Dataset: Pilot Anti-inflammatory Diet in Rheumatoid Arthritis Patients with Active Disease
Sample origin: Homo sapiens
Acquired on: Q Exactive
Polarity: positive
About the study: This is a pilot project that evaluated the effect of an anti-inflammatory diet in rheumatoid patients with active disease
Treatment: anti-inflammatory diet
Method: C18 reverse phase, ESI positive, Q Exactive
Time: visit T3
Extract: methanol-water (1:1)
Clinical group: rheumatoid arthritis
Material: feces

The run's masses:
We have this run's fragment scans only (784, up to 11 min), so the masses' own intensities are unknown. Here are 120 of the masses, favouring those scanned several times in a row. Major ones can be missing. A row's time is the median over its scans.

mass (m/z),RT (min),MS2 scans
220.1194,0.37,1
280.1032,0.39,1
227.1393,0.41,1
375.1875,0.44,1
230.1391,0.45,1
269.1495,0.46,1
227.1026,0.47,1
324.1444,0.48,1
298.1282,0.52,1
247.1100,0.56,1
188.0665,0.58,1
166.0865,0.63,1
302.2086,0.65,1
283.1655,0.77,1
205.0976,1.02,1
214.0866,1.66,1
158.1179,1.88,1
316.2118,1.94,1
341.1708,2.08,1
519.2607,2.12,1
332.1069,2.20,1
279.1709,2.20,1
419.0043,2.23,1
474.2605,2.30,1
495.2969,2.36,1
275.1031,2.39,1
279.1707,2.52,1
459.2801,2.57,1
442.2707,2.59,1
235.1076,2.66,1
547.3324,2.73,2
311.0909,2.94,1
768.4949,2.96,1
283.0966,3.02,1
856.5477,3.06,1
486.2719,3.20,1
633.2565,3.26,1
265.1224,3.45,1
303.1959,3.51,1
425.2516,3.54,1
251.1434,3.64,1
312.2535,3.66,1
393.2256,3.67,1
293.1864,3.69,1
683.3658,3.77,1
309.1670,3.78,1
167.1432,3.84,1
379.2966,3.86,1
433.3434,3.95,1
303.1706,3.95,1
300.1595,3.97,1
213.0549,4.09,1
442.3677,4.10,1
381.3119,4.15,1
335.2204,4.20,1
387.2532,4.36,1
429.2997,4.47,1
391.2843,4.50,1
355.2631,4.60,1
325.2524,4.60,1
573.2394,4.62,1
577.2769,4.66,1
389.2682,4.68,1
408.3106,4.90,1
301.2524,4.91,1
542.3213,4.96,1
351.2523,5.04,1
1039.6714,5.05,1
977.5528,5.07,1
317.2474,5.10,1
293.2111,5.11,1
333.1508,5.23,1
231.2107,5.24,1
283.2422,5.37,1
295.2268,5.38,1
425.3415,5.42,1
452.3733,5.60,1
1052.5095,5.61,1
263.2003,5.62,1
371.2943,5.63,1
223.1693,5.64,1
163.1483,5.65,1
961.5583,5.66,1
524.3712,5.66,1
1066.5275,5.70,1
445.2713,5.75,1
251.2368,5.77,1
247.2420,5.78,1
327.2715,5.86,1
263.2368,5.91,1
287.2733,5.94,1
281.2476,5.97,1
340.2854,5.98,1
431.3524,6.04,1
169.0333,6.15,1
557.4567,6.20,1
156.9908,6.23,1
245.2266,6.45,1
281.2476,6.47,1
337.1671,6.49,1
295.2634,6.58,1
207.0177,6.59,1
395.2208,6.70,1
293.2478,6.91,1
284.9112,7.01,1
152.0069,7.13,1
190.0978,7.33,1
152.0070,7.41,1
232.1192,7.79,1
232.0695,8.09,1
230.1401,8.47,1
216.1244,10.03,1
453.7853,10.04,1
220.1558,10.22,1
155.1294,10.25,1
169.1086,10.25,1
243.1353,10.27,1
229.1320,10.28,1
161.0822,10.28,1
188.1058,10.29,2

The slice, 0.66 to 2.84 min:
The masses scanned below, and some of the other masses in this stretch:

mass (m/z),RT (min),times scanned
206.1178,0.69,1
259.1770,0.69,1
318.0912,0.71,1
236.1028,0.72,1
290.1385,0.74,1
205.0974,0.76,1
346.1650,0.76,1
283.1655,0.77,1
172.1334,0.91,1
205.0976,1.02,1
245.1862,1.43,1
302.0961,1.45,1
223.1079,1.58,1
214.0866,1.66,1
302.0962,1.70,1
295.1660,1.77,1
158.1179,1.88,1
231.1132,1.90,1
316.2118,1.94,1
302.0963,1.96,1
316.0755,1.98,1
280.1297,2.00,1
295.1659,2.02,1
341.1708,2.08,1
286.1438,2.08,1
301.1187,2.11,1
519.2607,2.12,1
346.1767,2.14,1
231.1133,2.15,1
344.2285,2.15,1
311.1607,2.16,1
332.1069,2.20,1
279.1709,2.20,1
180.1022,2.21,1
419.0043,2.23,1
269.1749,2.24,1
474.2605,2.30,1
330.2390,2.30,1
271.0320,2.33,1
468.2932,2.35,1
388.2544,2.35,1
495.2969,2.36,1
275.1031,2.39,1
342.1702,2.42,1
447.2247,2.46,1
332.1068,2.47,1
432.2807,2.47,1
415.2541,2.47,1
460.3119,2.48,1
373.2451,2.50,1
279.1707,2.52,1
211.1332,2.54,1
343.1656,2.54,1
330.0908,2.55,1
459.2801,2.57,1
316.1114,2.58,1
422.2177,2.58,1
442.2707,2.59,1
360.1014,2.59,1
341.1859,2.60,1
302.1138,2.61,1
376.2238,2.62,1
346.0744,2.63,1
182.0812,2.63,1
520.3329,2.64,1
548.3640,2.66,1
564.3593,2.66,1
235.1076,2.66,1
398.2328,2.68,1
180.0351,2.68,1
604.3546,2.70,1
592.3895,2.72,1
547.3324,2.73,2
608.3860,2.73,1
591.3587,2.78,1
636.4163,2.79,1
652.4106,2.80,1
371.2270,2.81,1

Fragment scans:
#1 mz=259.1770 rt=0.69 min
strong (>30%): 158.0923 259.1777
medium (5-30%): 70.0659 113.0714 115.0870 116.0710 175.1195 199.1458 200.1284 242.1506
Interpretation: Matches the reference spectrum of Arg-C5:0. Formula C11H22N4O3, ion [M+H]+, structure CCCCC(=O)NC(CCCNC(=N)N)C(=O)O.
Assigned peaks: m/z 259.1777 precursor; m/z 242.1506 C11H20N3O3+ loss of NH3; m/z 200.1284 C10H18NO3+ (piece *CCCC(NC(=O)CCCC)C(=O)O); m/z 175.1195 C6H15N4O2+ (piece *NC(CCCNC(=N)N)C(=O)O); m/z 158.0923 C6H12N3O2+ (piece *C(CCCNC(=N)N)C(=O)O); m/z 116.0710 C5H10NO2+; m/z 115.0870 C5H11N2O+; m/z 113.0714 C5H9N2O+; m/z 70.0659 C4H8N+

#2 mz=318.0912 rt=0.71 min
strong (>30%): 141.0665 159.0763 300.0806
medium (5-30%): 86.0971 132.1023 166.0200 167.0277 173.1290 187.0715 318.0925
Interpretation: C15H16N3O3S+; most likely C15H15N3O3S as [M+H]+. No structure assigned.
Assigned peaks: m/z 318.0925 precursor; m/z 300.0806 C15H14N3O2S+ loss of H2O; m/z 167.0277 C7H7N2OS+; m/z 166.0200 C7H6N2OS+•; m/z 159.0763 C6H11N2O3+; m/z 141.0665 C6H9N2O2+

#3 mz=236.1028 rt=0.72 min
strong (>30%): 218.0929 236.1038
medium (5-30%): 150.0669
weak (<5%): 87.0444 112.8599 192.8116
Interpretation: C11H14N3O3+; most likely C11H13N3O3 as [M+H]+. No structure assigned.
Assigned peaks: m/z 236.1038 precursor; m/z 218.0929 C11H12N3O2+ loss of H2O; m/z 150.0669 C7H8N3O+ loss of C4H6O2; m/z 87.0444 C4H7O2+

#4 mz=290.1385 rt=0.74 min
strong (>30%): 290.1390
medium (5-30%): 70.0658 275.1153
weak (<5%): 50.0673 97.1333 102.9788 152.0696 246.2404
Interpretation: Best ion formula, uncertain: C16H20NO4+.
Assigned peaks: m/z 290.1390 precursor; m/z 275.1153 C15H17NO4+•; m/z 70.0658 C4H8N+

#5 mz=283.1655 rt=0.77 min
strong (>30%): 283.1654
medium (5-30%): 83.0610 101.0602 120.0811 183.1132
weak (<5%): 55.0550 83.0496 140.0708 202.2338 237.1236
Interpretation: Best ion formula, uncertain: C14H23N2O4+.
Assigned peaks: m/z 283.1654 precursor; m/z 237.1236 C12H17N2O3+ loss of C2H6O; m/z 183.1132 C9H15N2O2+; m/z 140.0708 C7H10NO2+; m/z 120.0811 C8H10N+; m/z 101.0602 C5H9O2+; m/z 83.0610 C4H7N2+; m/z 83.0496 C5H7O+; m/z 55.0550 C4H7+
Structure candidates for C14H23N2O4 [M]+, most likely first: Cc1n(CCCCC(=O)O)cc[n+]1CCCCC(=O)O (in silico): 16%; other: 84%

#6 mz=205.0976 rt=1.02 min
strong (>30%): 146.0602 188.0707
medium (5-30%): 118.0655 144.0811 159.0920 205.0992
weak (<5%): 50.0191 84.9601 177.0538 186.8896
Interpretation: [M+H]+ of Tryptophan (C11H12N2O2); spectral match. NC(Cc1c[nH]c2ccccc12)C(=O)O Ambiguous: O=C(O)CNCc1c[nH]c2ccccc12 fits too.
Assigned peaks: m/z 205.0992 precursor; m/z 188.0707 C11H10NO2+ loss of NH3; m/z 159.0920 C10H11N2+ loss of CH2O2; m/z 146.0602 C9H8NO+ loss of C2H5NO; m/z 144.0811 C10H10N+ loss of CH3NO2; m/z 118.0655 C8H8N+ loss of C3H5NO2

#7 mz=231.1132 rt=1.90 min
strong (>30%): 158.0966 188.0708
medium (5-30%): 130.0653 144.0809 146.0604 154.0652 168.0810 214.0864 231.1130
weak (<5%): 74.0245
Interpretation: [M+H]+ of Tetrahydroharman-3-carboxylic acid (C13H14N2O2); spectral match. CC1NC(C(=O)O)Cc2c1[nH]c1ccccc21.
Assigned peaks: m/z 231.1130 precursor; m/z 214.0864 C13H12NO2+ loss of NH3; m/z 188.0708 C11H10NO2+ loss of C2H5N; m/z 168.0810 C12H10N+ loss of CH5NO2; m/z 158.0966 C11H12N+ loss of C2H3NO2; m/z 154.0652 C11H8N+ loss of C2H7NO2; m/z 146.0604 C9H8NO+ loss of C4H7NO; m/z 144.0809 C10H10N+ loss of C3H5NO2; m/z 130.0653 C9H8N+ indolylmethyl (quinolinium); m/z 74.0245 C2H4NO2+

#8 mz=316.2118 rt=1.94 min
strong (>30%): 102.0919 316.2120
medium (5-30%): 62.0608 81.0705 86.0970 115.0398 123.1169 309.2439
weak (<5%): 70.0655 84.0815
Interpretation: C16H30NO5+; most likely C16H29NO5 as [M+H]+. No structure assigned.
Assigned peaks: m/z 316.2120 precursor; m/z 123.1169 C9H15+; m/z 115.0398 C5H7O3+; m/z 102.0919 C5H12NO+; m/z 86.0970 C5H12N+; m/z 84.0815 C5H10N+; m/z 81.0705 C6H9+; m/z 62.0608 C2H8NO+
Structure candidates for C16H29NO5 [M+H]+, most likely first: COC(=O)CCC(=O)OCCN1C(C)(C)CC(O)CC1(C)C: 10%; CC1(C)CC(OC(=O)CCCC(=O)O)CC(C)(C)N1CCO (in silico): 4%; COC(=O)CCC(=O)OC1CC(C)(C)N(CCO)C(C)(C)C1 (in silico): 4%; other: 82%

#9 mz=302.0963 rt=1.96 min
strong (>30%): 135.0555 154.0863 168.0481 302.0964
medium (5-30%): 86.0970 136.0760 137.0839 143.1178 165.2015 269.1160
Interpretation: [M+H]+ of C15H15N3O2S; best candidate, uncertain: Cc1c[nH]c(CSc2nc3ccc(O)cc3[nH]2)c(C)c1=O. Likely class: Benzimidazoles.
Assigned peaks: m/z 302.0964 precursor; m/z 269.1160 C15H15N3O2+•; m/z 168.0481 C8H10NOS+; m/z 154.0863 C8H12NO2+; m/z 137.0839 C8H11NO+•; m/z 136.0760 C8H10NO+; m/z 135.0555 C7H7N2O+
Structure candidates for C15H15N3O2S [M+H]+, most likely first: Cc1c[nH]c(CSc2nc3ccc(O)cc3[nH]2)c(C)c1=O: 57%; COc1ccnc(CSc2nc3c(O)cccc3[nH]2)c1C (in silico): 4%; other: 39%

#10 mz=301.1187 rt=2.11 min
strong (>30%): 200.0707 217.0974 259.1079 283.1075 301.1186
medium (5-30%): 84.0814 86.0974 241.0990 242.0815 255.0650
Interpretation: The ion is C16H17N2O4+.
Assigned peaks: m/z 301.1186 precursor; m/z 283.1075 C16H15N2O3+ loss of H2O; m/z 259.1079 C14H15N2O3+ loss of C2H2O; m/z 255.0650 C15H11O4+ loss of CH6N2; m/z 242.0815 C14H12NO3+ loss of C2H5NO; m/z 217.0974 C12H13N2O2+ loss of C4H4O2; m/z 200.0707 C12H10NO2+; m/z 84.0814 C5H10N+

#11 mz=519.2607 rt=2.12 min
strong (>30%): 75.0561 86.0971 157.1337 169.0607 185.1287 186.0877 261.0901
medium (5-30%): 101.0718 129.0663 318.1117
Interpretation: Small ions: 169.0607 C7H9N2O3+, 129.0663 C5H9N2O2+, 101.0718 C4H9N2O+, 86.0971 C5H12N+, 75.0561 C2H7N2O+.

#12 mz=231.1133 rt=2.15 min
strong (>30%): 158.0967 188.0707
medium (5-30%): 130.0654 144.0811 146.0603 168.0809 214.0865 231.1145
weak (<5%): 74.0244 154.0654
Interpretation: [M+H]+ of Tetrahydroharman-3-carboxylic acid (C13H14N2O2); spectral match. CC1NC(C(=O)O)Cc2c1[nH]c1ccccc21.
Assigned peaks: m/z 231.1145 precursor; m/z 214.0865 C13H12NO2+ loss of NH3; m/z 188.0707 C11H10NO2+ loss of C2H5N; m/z 168.0809 C12H10N+ loss of CH5NO2; m/z 158.0967 C11H12N+ loss of C2H3NO2; m/z 154.0654 C11H8N+ loss of C2H7NO2; m/z 146.0603 C9H8NO+ loss of C4H7NO; m/z 144.0811 C10H10N+ loss of C3H5NO2; m/z 130.0654 C9H8N+ indolylmethyl (quinolinium); m/z 74.0244 C2H4NO2+

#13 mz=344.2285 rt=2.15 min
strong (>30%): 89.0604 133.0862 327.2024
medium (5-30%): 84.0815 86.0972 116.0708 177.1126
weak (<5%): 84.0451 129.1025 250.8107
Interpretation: heptaethylene glycol, OCCOCCOCCOCCOCCOCCOCCO; C14H30O8, [M+NH4]+. No standard was run.
Assigned peaks: m/z 327.2024 C14H31O8+ loss of NH3; m/z 177.1126 C8H17O4+ (piece *CCOCCOCCOCCO); m/z 133.0862 C6H13O3+ (piece *CCOCCOCCO); m/z 89.0604 C4H9O2+ (piece *CCOCCO)
Structure candidates for C14H30O8 [M+NH4]+, most likely first: heptaethylene glycol, OCCOCCOCCOCCOCCOCCOCCO: 94%; other: 6%

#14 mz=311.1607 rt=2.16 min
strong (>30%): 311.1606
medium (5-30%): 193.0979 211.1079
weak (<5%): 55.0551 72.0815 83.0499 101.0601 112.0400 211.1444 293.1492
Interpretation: Best ion formula, uncertain: C15H23N2O5+.
Assigned peaks: m/z 311.1606 precursor; m/z 293.1492 C15H21N2O4+ loss of H2O; m/z 211.1444 C11H19N2O2+; m/z 211.1079 C10H15N2O3+; m/z 193.0979 C10H13N2O2+; m/z 112.0400 C5H6NO2+; m/z 101.0601 C5H9O2+; m/z 83.0499 C5H7O+; m/z 72.0815 C4H10N+; m/z 55.0551 C4H7+
Structure candidates for C15H22N2O5 [M+H]+, most likely first: 5-[[3-(4-carboxybutoxy)-2-pyridinyl]amino]pentanoic acid, O=C(O)CCCCNc1ncccc1OCCCCC(=O)O: 31%; O=C(O)CCCCN(CCCCC(=O)O)c1ncccc1O (in silico): 3%; other: 66%

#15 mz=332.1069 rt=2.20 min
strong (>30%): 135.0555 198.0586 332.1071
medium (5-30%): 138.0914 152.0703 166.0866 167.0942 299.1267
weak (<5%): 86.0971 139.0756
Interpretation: C16H18N3O3S+; most likely C16H17N3O3S as [M+H]+. No structure assigned.
Assigned peaks: m/z 332.1071 precursor; m/z 299.1267 C16H17N3O3+•; m/z 198.0586 C9H12NO2S+; m/z 166.0866 C9H12NO2+; m/z 152.0703 C8H10NO2+; m/z 138.0914 C8H12NO+; m/z 135.0555 C7H7N2O+
Structure candidates for C16H17N3O3S [M+H]+, most likely first: COc1c(CO)cnc(CSc2nc3ccc(O)cc3[nH]2)c1C (in silico): 15%; COc1c(C)cnc(CSc2nc3ccc(O)cc3[nH]2)c1OC: 8%; other: 77%

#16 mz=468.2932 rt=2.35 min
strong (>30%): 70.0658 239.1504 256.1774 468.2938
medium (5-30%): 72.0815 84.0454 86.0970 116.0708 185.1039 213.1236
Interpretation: Small ions: 116.0708 C5H10NO2+, 86.0970 C5H12N+, 72.0815 C4H10N+, 70.0658 C4H8N+.

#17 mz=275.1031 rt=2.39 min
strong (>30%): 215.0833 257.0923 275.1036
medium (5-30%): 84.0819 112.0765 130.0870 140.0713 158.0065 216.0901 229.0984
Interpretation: C14H15N2O4+; most likely C14H14N2O4 as [M+H]+. No structure assigned.
Assigned peaks: m/z 275.1036 precursor; m/z 257.0923 C14H13N2O3+ loss of H2O; m/z 229.0984 C13H13N2O2+ loss of CH2O2; m/z 216.0901 C12H12N2O2+•; m/z 140.0713 C7H10NO2+; m/z 112.0765 C6H10NO+; m/z 84.0819 C5H10N+

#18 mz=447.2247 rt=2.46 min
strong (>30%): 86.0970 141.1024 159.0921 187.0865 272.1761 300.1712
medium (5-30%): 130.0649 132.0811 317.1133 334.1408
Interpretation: [M+H]+ of C22H30N4O6; a weak lead is CCC(C)C(N)C(=O)NC(Cc1c[nH]c2ccccc12)C(=O)NC(CCC(=O)O)C(=O)O or something close to it.
Assigned peaks: m/z 334.1408 C16H20N3O5+; m/z 317.1133 C16H17N2O5+; m/z 300.1712 C17H22N3O2+; m/z 272.1761 C16H22N3O+; m/z 187.0865 C11H11N2O+; m/z 159.0921 C10H11N2+; m/z 141.1024 C7H13N2O+; m/z 132.0811 C9H10N+; m/z 130.0649 C9H8N+; m/z 86.0970 C5H12N+
Structure candidates for C22H30N4O6 [M+H]+, most likely first: CCC(C)C(N)C(=O)NC(Cc1c[nH]c2ccccc12)C(=O)NC(CCC(=O)O)C(=O)O: 32%; CC(C)CC(N)C(=O)NC(Cc1c[nH]c2ccccc12)C(=O)NC(CCC(=O)O)C(=O)O: 5%; other: 63%

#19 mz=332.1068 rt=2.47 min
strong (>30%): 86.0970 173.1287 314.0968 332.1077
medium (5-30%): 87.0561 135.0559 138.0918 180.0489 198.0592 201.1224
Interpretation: C16H18N3O3S+; most likely C16H17N3O3S as [M+H]+. No structure assigned. This scan alone may not settle the call.
Assigned peaks: m/z 332.1077 precursor; m/z 314.0968 C16H16N3O2S+ loss of H2O; m/z 198.0592 C9H12NO2S+; m/z 180.0489 C9H10NOS+; m/z 138.0918 C8H12NO+; m/z 135.0559 C7H7N2O+; m/z 87.0561 C3H7N2O+; m/z 86.0970 C5H12N+
Structure candidates for C16H17N3O3S [M+H]+, most likely first: COc1ccc2nc(SCc3[nH]cc(C)c(=O)c3CO)[nH]c2c1 (in silico): 12%; COc1ccc2nc(S(=O)Cc3[nH]cc(C)c(=O)c3C)[nH]c2c1: 9%; other: 79%

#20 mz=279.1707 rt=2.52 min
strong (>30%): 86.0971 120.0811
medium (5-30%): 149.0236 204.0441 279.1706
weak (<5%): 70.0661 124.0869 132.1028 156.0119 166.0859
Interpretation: [M+H]+ of C15H22N2O3. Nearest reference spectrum H-Phe-Leu-OH, CC(C)CC(NC(=O)C(N)Cc1ccccc1)C(=O)O; the fit is partial, so an isomer is as likely. Ambiguous: Phenylalanylisoleucine (CCC(C)C(NC(=O)C(N)Cc1ccccc1)C(=O)O) fits too.
Assigned peaks: m/z 279.1706 precursor; m/z 132.1028 C6H14NO2+; m/z 120.0811 C8H10N+; m/z 86.0971 C5H12N+; m/z 70.0661 C4H8N+

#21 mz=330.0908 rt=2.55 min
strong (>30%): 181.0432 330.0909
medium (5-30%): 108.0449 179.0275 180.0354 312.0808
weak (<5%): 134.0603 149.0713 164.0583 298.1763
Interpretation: C16H16N3O3S+; most likely C16H15N3O3S as [M+H]+. No structure assigned.
Assigned peaks: m/z 330.0909 precursor; m/z 312.0808 C16H14N3O2S+ loss of H2O; m/z 181.0432 C8H9N2OS+; m/z 180.0354 C8H8N2OS+•; m/z 179.0275 C8H7N2OS+; m/z 164.0583 C8H8N2O2+•; m/z 149.0713 C8H9N2O+; m/z 108.0449 C6H6NO+

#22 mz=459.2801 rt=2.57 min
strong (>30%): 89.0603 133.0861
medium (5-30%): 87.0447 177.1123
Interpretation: The ion is C20H43O11+.
Assigned peaks: m/z 177.1123 C8H17O4+; m/z 133.0861 C6H13O3+; m/z 89.0603 C4H9O2+; m/z 87.0447 C4H7O2+

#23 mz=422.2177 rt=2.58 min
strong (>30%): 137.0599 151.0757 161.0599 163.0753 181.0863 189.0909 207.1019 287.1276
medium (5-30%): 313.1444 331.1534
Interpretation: C22H32NO7+; most likely C22H28O7 as [M+NH4]+. No structure assigned.
Assigned peaks: m/z 313.1444 C19H21O4+; m/z 287.1276 C17H19O4+; m/z 207.1019 C12H15O3+; m/z 189.0909 C12H13O2+; m/z 181.0863 C10H13O3+; m/z 163.0753 C10H11O2+; m/z 161.0599 C10H9O2+; m/z 151.0757 C9H11O2+; m/z 137.0599 C8H9O2+

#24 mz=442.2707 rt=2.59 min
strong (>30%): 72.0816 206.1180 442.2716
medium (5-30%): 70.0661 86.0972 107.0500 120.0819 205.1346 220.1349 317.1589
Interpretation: C25H36N3O4+; most likely C25H35N3O4 as [M+H]+. No structure assigned.
Assigned peaks: m/z 442.2716 precursor; m/z 206.1180 C12H16NO2+; m/z 205.1346 C12H17N2O+; m/z 120.0819 C8H10N+; m/z 107.0500 C7H7O+; m/z 86.0972 C5H12N+; m/z 72.0816 C4H10N+; m/z 70.0661 C4H8N+
Structure candidates for C25H35N3O4 [M+H]+, most likely first: NCCCCN(CCCNC(=O)CCc1ccc(O)cc1)C(=O)CCc1ccc(O)cc1 (in silico): 17%; O=C(CCc1ccc(O)cc1)NCCCCNCCCNC(=O)CCc1ccc(O)cc1 (in silico): 3%; other: 80%

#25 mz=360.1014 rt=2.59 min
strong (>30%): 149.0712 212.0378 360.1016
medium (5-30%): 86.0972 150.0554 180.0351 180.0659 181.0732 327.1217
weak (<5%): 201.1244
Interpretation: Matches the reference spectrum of Omeprazole sulfide 5-carboxylic acid. Formula C17H17N3O4S, ion [M+H]+, structure c1c(OC)ccc2[nH]c(SCc3ncc(C(=O)O)c(OC)c3C)nc12.
Assigned peaks: m/z 360.1016 precursor; m/z 327.1217 C17H17N3O4+•; m/z 212.0378 C9H10NO3S+ (piece *SCc1ncc(C(=O)O)c(OC)c1C); m/z 180.0659 C9H10NO3+ (piece *Cc1ncc(C(=O)O)c(OC)c1C); m/z 180.0351 C8H8N2OS+•; m/z 150.0554 C8H8NO2+; m/z 149.0712 C8H9N2O+ (piece *c1nc2cc(OC)ccc2[nH]1)

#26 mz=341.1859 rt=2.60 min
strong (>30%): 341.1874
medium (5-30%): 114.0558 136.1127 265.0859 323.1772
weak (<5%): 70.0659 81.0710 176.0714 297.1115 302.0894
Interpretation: Best ion formula, uncertain: C20H25N2O3+.
Assigned peaks: m/z 341.1874 precursor; m/z 323.1772 C20H23N2O2+ loss of H2O; m/z 176.0714 C10H10NO2+; m/z 136.1127 C9H14N+; m/z 114.0558 C5H8NO2+; m/z 81.0710 C6H9+; m/z 70.0659 C4H8N+
Structure candidates for C20H24N2O3 [M+H]+, most likely first: C=CC1CN2CCC1CC2C(O)c1c(O)cnc2ccc(OC)cc12: 4%; C=CC1CN2CCC1CC2C(O)c1ccnc2cc(O)c(OC)cc12: 3%; 3-hydroxyquinidine, C=CC1(O)CN2CCC1CC2C(O)c1ccnc2ccc(OC)cc12: 3%; other: 90%

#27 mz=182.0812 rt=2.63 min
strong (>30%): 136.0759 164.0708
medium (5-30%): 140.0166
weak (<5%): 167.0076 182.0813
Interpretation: The ion is C9H12NO3+.
Assigned peaks: m/z 182.0813 precursor; m/z 164.0708 C9H10NO2+ loss of H2O; m/z 136.0759 C8H10NO+ loss of CH2O2

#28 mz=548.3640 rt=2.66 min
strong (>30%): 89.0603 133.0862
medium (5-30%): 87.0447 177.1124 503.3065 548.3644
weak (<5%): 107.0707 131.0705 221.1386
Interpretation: C24H54NO12+; most likely C24H50O12 as [M+NH4]+. No structure assigned.
Assigned peaks: m/z 548.3644 precursor; m/z 503.3065 C22H47O12+ loss of C2H7N; m/z 177.1124 C8H17O4+; m/z 133.0862 C6H13O3+; m/z 89.0603 C4H9O2+; m/z 87.0447 C4H7O2+
Structure candidates for C24H50O12 [M+NH4]+, most likely first: CCOCCOCCOCCOCCOCCOCCOCCOCCOCCOCCOCCO (in silico): 13%; other: 87%

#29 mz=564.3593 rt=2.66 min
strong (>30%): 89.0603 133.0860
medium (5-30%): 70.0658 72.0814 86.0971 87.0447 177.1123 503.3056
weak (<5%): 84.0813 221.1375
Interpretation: The ion is C24H54NO13+.
Assigned peaks: m/z 503.3056 C22H47O12+ loss of C2H7NO; m/z 177.1123 C8H17O4+; m/z 133.0860 C6H13O3+; m/z 89.0603 C4H9O2+; m/z 87.0447 C4H7O2+

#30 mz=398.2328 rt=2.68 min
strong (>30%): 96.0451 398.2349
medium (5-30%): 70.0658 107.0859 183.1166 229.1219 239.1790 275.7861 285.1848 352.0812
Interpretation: The ion is C24H32NO4+. Likely class: Steroids and steroid derivatives.
Assigned peaks: m/z 398.2349 precursor; m/z 285.1848 C19H25O2+; m/z 183.1166 C14H15+; m/z 107.0859 C8H11+; m/z 96.0451 C5H6NO+; m/z 70.0658 C4H8N+

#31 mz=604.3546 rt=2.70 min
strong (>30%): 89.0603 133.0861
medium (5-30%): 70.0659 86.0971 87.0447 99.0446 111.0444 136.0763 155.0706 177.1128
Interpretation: C26H54NO14+; most likely C26H50O14 as [M+NH4]+. No structure assigned.
Assigned peaks: m/z 177.1128 C8H17O4+; m/z 155.0706 C8H11O3+; m/z 133.0861 C6H13O3+; m/z 111.0444 C6H7O2+; m/z 99.0446 C5H7O2+; m/z 89.0603 C4H9O2+; m/z 87.0447 C4H7O2+
Structure candidates for C26H50O14 [M+NH4]+, most likely first: OCCOCCOCCOCCOCCOC1COC2C(OCCOCCOCCOCCOCCO)COC12 (in silico): 11%; OCCOCCOCCOCCOCCOCCOC1COC2C(OCCOCCOCCOCCO)COC12 (in silico): 4%; other: 85%

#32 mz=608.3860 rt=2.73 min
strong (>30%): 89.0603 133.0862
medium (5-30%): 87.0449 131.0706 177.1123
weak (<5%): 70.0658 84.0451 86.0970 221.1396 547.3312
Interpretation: Formula C26H54O14, ion [M+NH4]+. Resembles HO-PEG13-OH (OCCOCCOCCOCCOCCOCCOCCOCCOCCOCCOCCOCCOCCO) but not peak for peak; possibly an isomer.
Assigned peaks: m/z 221.1396 C10H21O5+; m/z 177.1123 C8H17O4+; m/z 133.0862 C6H13O3+; m/z 89.0603 C4H9O2+; m/z 87.0449 C4H7O2+

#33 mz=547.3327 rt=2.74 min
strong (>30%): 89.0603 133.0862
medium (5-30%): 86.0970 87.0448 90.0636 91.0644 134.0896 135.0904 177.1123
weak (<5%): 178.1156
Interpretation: Likely dodecaethylene glycol, OCCOCCOCCOCCOCCOCCOCCOCCOCCOCCOCCOCCO (C24H50O13, [M+H]+). Likely class: Organooxygen compounds.
Assigned peaks: m/z 177.1123 C8H17O4+ (piece *CCOCCOCCOCCO); m/z 133.0862 C6H13O3+ (piece *CCOCCOCCO); m/z 89.0603 C4H9O2+ (piece *CCOCCO); m/z 87.0448 C4H7O2+
Structure candidates for C24H50O13 [M+H]+, most likely first: dodecaethylene glycol, OCCOCCOCCOCCOCCOCCOCCOCCOCCOCCOCCOCCO: 86%; other: 14%

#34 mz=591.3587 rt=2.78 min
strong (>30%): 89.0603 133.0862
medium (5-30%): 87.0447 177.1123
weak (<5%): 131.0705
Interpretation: Appears at about the same time as scan 32, and the two masses fit one molecule, C26H54O14, as [M+NH4]+ there and [M+H]+ here. HO-PEG13-OH, C26H54O14, [M+H]+, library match (level 2). SMILES OCCOCCOCCOCCOCCOCCOCCOCCOCCOCCOCCOCCOCCO.
Assigned peaks: m/z 177.1123 C8H17O4+ (piece *CCOCCOCCOCCO); m/z 133.0862 C6H13O3+ (piece *CCOCCOCCO); m/z 131.0705 C6H11O3+; m/z 89.0603 C4H9O2+ (piece *CCOCCO); m/z 87.0447 C4H7O2+

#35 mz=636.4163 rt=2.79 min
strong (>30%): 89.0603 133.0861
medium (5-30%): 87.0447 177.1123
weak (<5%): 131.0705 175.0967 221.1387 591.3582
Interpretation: C28H62NO14+; most likely C28H58O14 as [M+NH4]+. No structure assigned.
Assigned peaks: m/z 177.1123 C8H17O4+; m/z 133.0861 C6H13O3+; m/z 131.0705 C6H11O3+; m/z 89.0603 C4H9O2+; m/z 87.0447 C4H7O2+
Structure candidates for C28H58O14 [M+NH4]+, most likely first: CCOCCOCCOCCOCCOCCOCCOCCOCCOCCOCCOCCOCCOCCO: 19%; OCCOCCOCCOCCOCCOCCOCCCCOCCOCCOCCOCCOCCOCCO (in silico): 13%; other: 68%

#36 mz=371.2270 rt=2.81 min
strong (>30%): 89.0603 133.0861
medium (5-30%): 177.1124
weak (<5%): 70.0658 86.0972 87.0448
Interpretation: Octaethylene glycol, OCCOCCOCCOCCOCCOCCOCCOCCO; C16H34O9, [M+H]+. No standard was run.
Assigned peaks: m/z 177.1124 C8H17O4+ (piece *CCOCCOCCOCCO); m/z 133.0861 C6H13O3+ (piece *CCOCCOCCO); m/z 89.0603 C4H9O2+ (piece *CCOCCO)
Structure candidates for C16H34O9 [M+H]+, most likely first: Octaethylene glycol, OCCOCCOCCOCCOCCOCCOCCOCCO: 91%; other: 9%

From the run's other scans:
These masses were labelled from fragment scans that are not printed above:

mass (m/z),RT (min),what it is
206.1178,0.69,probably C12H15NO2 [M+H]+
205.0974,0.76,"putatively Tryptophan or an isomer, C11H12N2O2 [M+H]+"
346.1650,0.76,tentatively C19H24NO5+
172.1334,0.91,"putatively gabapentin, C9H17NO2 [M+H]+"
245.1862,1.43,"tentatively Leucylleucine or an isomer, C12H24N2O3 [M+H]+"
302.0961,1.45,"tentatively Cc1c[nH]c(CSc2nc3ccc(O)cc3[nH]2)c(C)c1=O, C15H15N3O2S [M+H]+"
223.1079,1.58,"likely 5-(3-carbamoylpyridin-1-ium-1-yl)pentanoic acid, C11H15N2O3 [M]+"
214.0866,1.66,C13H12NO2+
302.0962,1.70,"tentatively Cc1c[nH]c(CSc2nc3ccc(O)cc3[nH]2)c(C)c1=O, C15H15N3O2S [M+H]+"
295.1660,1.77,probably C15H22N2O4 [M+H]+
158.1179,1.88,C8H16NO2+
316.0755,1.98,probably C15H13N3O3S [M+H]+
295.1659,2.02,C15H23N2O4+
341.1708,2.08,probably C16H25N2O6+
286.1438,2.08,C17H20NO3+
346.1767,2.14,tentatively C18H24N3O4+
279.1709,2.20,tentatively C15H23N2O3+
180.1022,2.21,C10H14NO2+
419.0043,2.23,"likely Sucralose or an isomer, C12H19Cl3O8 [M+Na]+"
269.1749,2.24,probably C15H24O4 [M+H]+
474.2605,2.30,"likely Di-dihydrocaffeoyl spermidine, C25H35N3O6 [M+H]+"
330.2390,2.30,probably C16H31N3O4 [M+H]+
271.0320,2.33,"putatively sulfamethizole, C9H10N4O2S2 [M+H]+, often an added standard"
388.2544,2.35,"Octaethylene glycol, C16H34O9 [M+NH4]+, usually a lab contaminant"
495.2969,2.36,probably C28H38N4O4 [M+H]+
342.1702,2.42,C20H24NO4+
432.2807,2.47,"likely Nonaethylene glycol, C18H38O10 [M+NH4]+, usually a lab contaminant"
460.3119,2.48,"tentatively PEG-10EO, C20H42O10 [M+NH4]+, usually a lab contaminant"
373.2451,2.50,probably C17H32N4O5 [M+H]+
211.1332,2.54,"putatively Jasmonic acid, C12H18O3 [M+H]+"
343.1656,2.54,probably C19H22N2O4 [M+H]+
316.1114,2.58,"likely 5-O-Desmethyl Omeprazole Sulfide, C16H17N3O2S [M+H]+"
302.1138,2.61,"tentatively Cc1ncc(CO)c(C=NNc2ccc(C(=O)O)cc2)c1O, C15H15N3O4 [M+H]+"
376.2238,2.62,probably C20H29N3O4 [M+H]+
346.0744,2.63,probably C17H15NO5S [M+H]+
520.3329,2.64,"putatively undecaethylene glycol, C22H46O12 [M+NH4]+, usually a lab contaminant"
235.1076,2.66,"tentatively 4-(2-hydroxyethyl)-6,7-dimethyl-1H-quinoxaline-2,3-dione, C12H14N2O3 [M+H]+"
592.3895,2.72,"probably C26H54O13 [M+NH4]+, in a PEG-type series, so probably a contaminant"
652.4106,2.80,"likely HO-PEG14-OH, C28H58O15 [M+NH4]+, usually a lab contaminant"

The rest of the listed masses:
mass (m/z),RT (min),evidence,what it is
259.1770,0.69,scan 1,"putatively Arg-C5:0, C11H22N4O3 [M+H]+"
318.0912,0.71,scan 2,probably C15H15N3O3S [M+H]+
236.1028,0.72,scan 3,probably C11H13N3O3 [M+H]+
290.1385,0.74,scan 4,tentatively C16H20NO4+
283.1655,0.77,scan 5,tentatively C14H23N2O4+
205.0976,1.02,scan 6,"putatively Tryptophan or an isomer, C11H12N2O2 [M+H]+"
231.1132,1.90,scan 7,"putatively Tetrahydroharman-3-carboxylic acid, C13H14N2O2 [M+H]+"
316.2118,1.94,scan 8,probably C16H29NO5 [M+H]+
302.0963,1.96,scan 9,"tentatively Cc1c[nH]c(CSc2nc3ccc(O)cc3[nH]2)c(C)c1=O, C15H15N3O2S [M+H]+"
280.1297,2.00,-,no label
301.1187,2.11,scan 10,C16H17N2O4+
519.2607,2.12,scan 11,no label
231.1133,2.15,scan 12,"putatively Tetrahydroharman-3-carboxylic acid, C13H14N2O2 [M+H]+"
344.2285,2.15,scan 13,"heptaethylene glycol, C14H30O8 [M+NH4]+, usually a lab contaminant"
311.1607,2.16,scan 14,tentatively C15H23N2O5+
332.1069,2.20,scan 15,probably C16H17N3O3S [M+H]+
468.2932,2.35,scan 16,no label
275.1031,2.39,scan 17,probably C14H14N2O4 [M+H]+
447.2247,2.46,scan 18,"tentatively CCC(C)C(N)C(=O)NC(Cc1c[nH]c2ccccc12)C(=O)NC(CCC(=O)O)C(=O)O or an isomer, C22H30N4O6 [M+H]+"
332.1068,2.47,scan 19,probably C16H17N3O3S [M+H]+
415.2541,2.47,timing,"probably [M+H]+ of the molecule that gives 432.2807 (likely Nonaethylene glycol), usually a lab contaminant"
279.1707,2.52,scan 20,"tentatively H-Phe-Leu-OH or an isomer, C15H22N2O3 [M+H]+"
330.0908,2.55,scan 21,probably C16H15N3O3S [M+H]+
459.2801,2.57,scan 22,"C20H43O11+, in a PEG-type series, so probably a contaminant"
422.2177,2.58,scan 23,probably C22H28O7 [M+NH4]+
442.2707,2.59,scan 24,probably C25H35N3O4 [M+H]+
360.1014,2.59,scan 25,"putatively Omeprazole sulfide 5-carboxylic acid, C17H17N3O4S [M+H]+"
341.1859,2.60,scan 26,tentatively C20H25N2O3+
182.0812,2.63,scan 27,C9H12NO3+
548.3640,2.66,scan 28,"probably C24H50O12 [M+NH4]+, in a PEG-type series, so probably a contaminant"
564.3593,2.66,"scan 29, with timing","probably [M+NH4]+ of the molecule that gives 547.3324 (likely dodecaethylene glycol), usually a lab contaminant"
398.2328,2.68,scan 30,C24H32NO4+
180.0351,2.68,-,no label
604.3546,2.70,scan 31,probably C26H50O14 [M+NH4]+
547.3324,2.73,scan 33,"likely dodecaethylene glycol, C24H50O13 [M+H]+, usually a lab contaminant"
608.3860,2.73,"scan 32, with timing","probably [M+NH4]+ of the molecule that gives 591.3587 (putatively HO-PEG13-OH), usually a lab contaminant"
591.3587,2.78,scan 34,"putatively HO-PEG13-OH, C26H54O14 [M+H]+, usually a lab contaminant"
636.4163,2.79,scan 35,"probably C28H58O14 [M+NH4]+, in a PEG-type series, so probably a contaminant"
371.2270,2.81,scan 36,"Octaethylene glycol, C16H34O9 [M+H]+, usually a lab contaminant"

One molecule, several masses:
- At 2.47 min, 2 masses probably come from one molecule, likely Nonaethylene glycol (C18H38O10), usually a lab contaminant: 432.2807 [M+NH4]+ and 415.2541 [M+H]+.
- At 2.73 min, 2 masses probably come from one molecule, likely dodecaethylene glycol (C24H50O13), usually a lab contaminant: 547.3324 [M+H]+ and 564.3593 [M+NH4]+.
- At 2.78 min, 2 masses probably come from one molecule, putatively HO-PEG13-OH (C26H54O14), usually a lab contaminant: 591.3587 [M+H]+ and 608.3860 [M+NH4]+.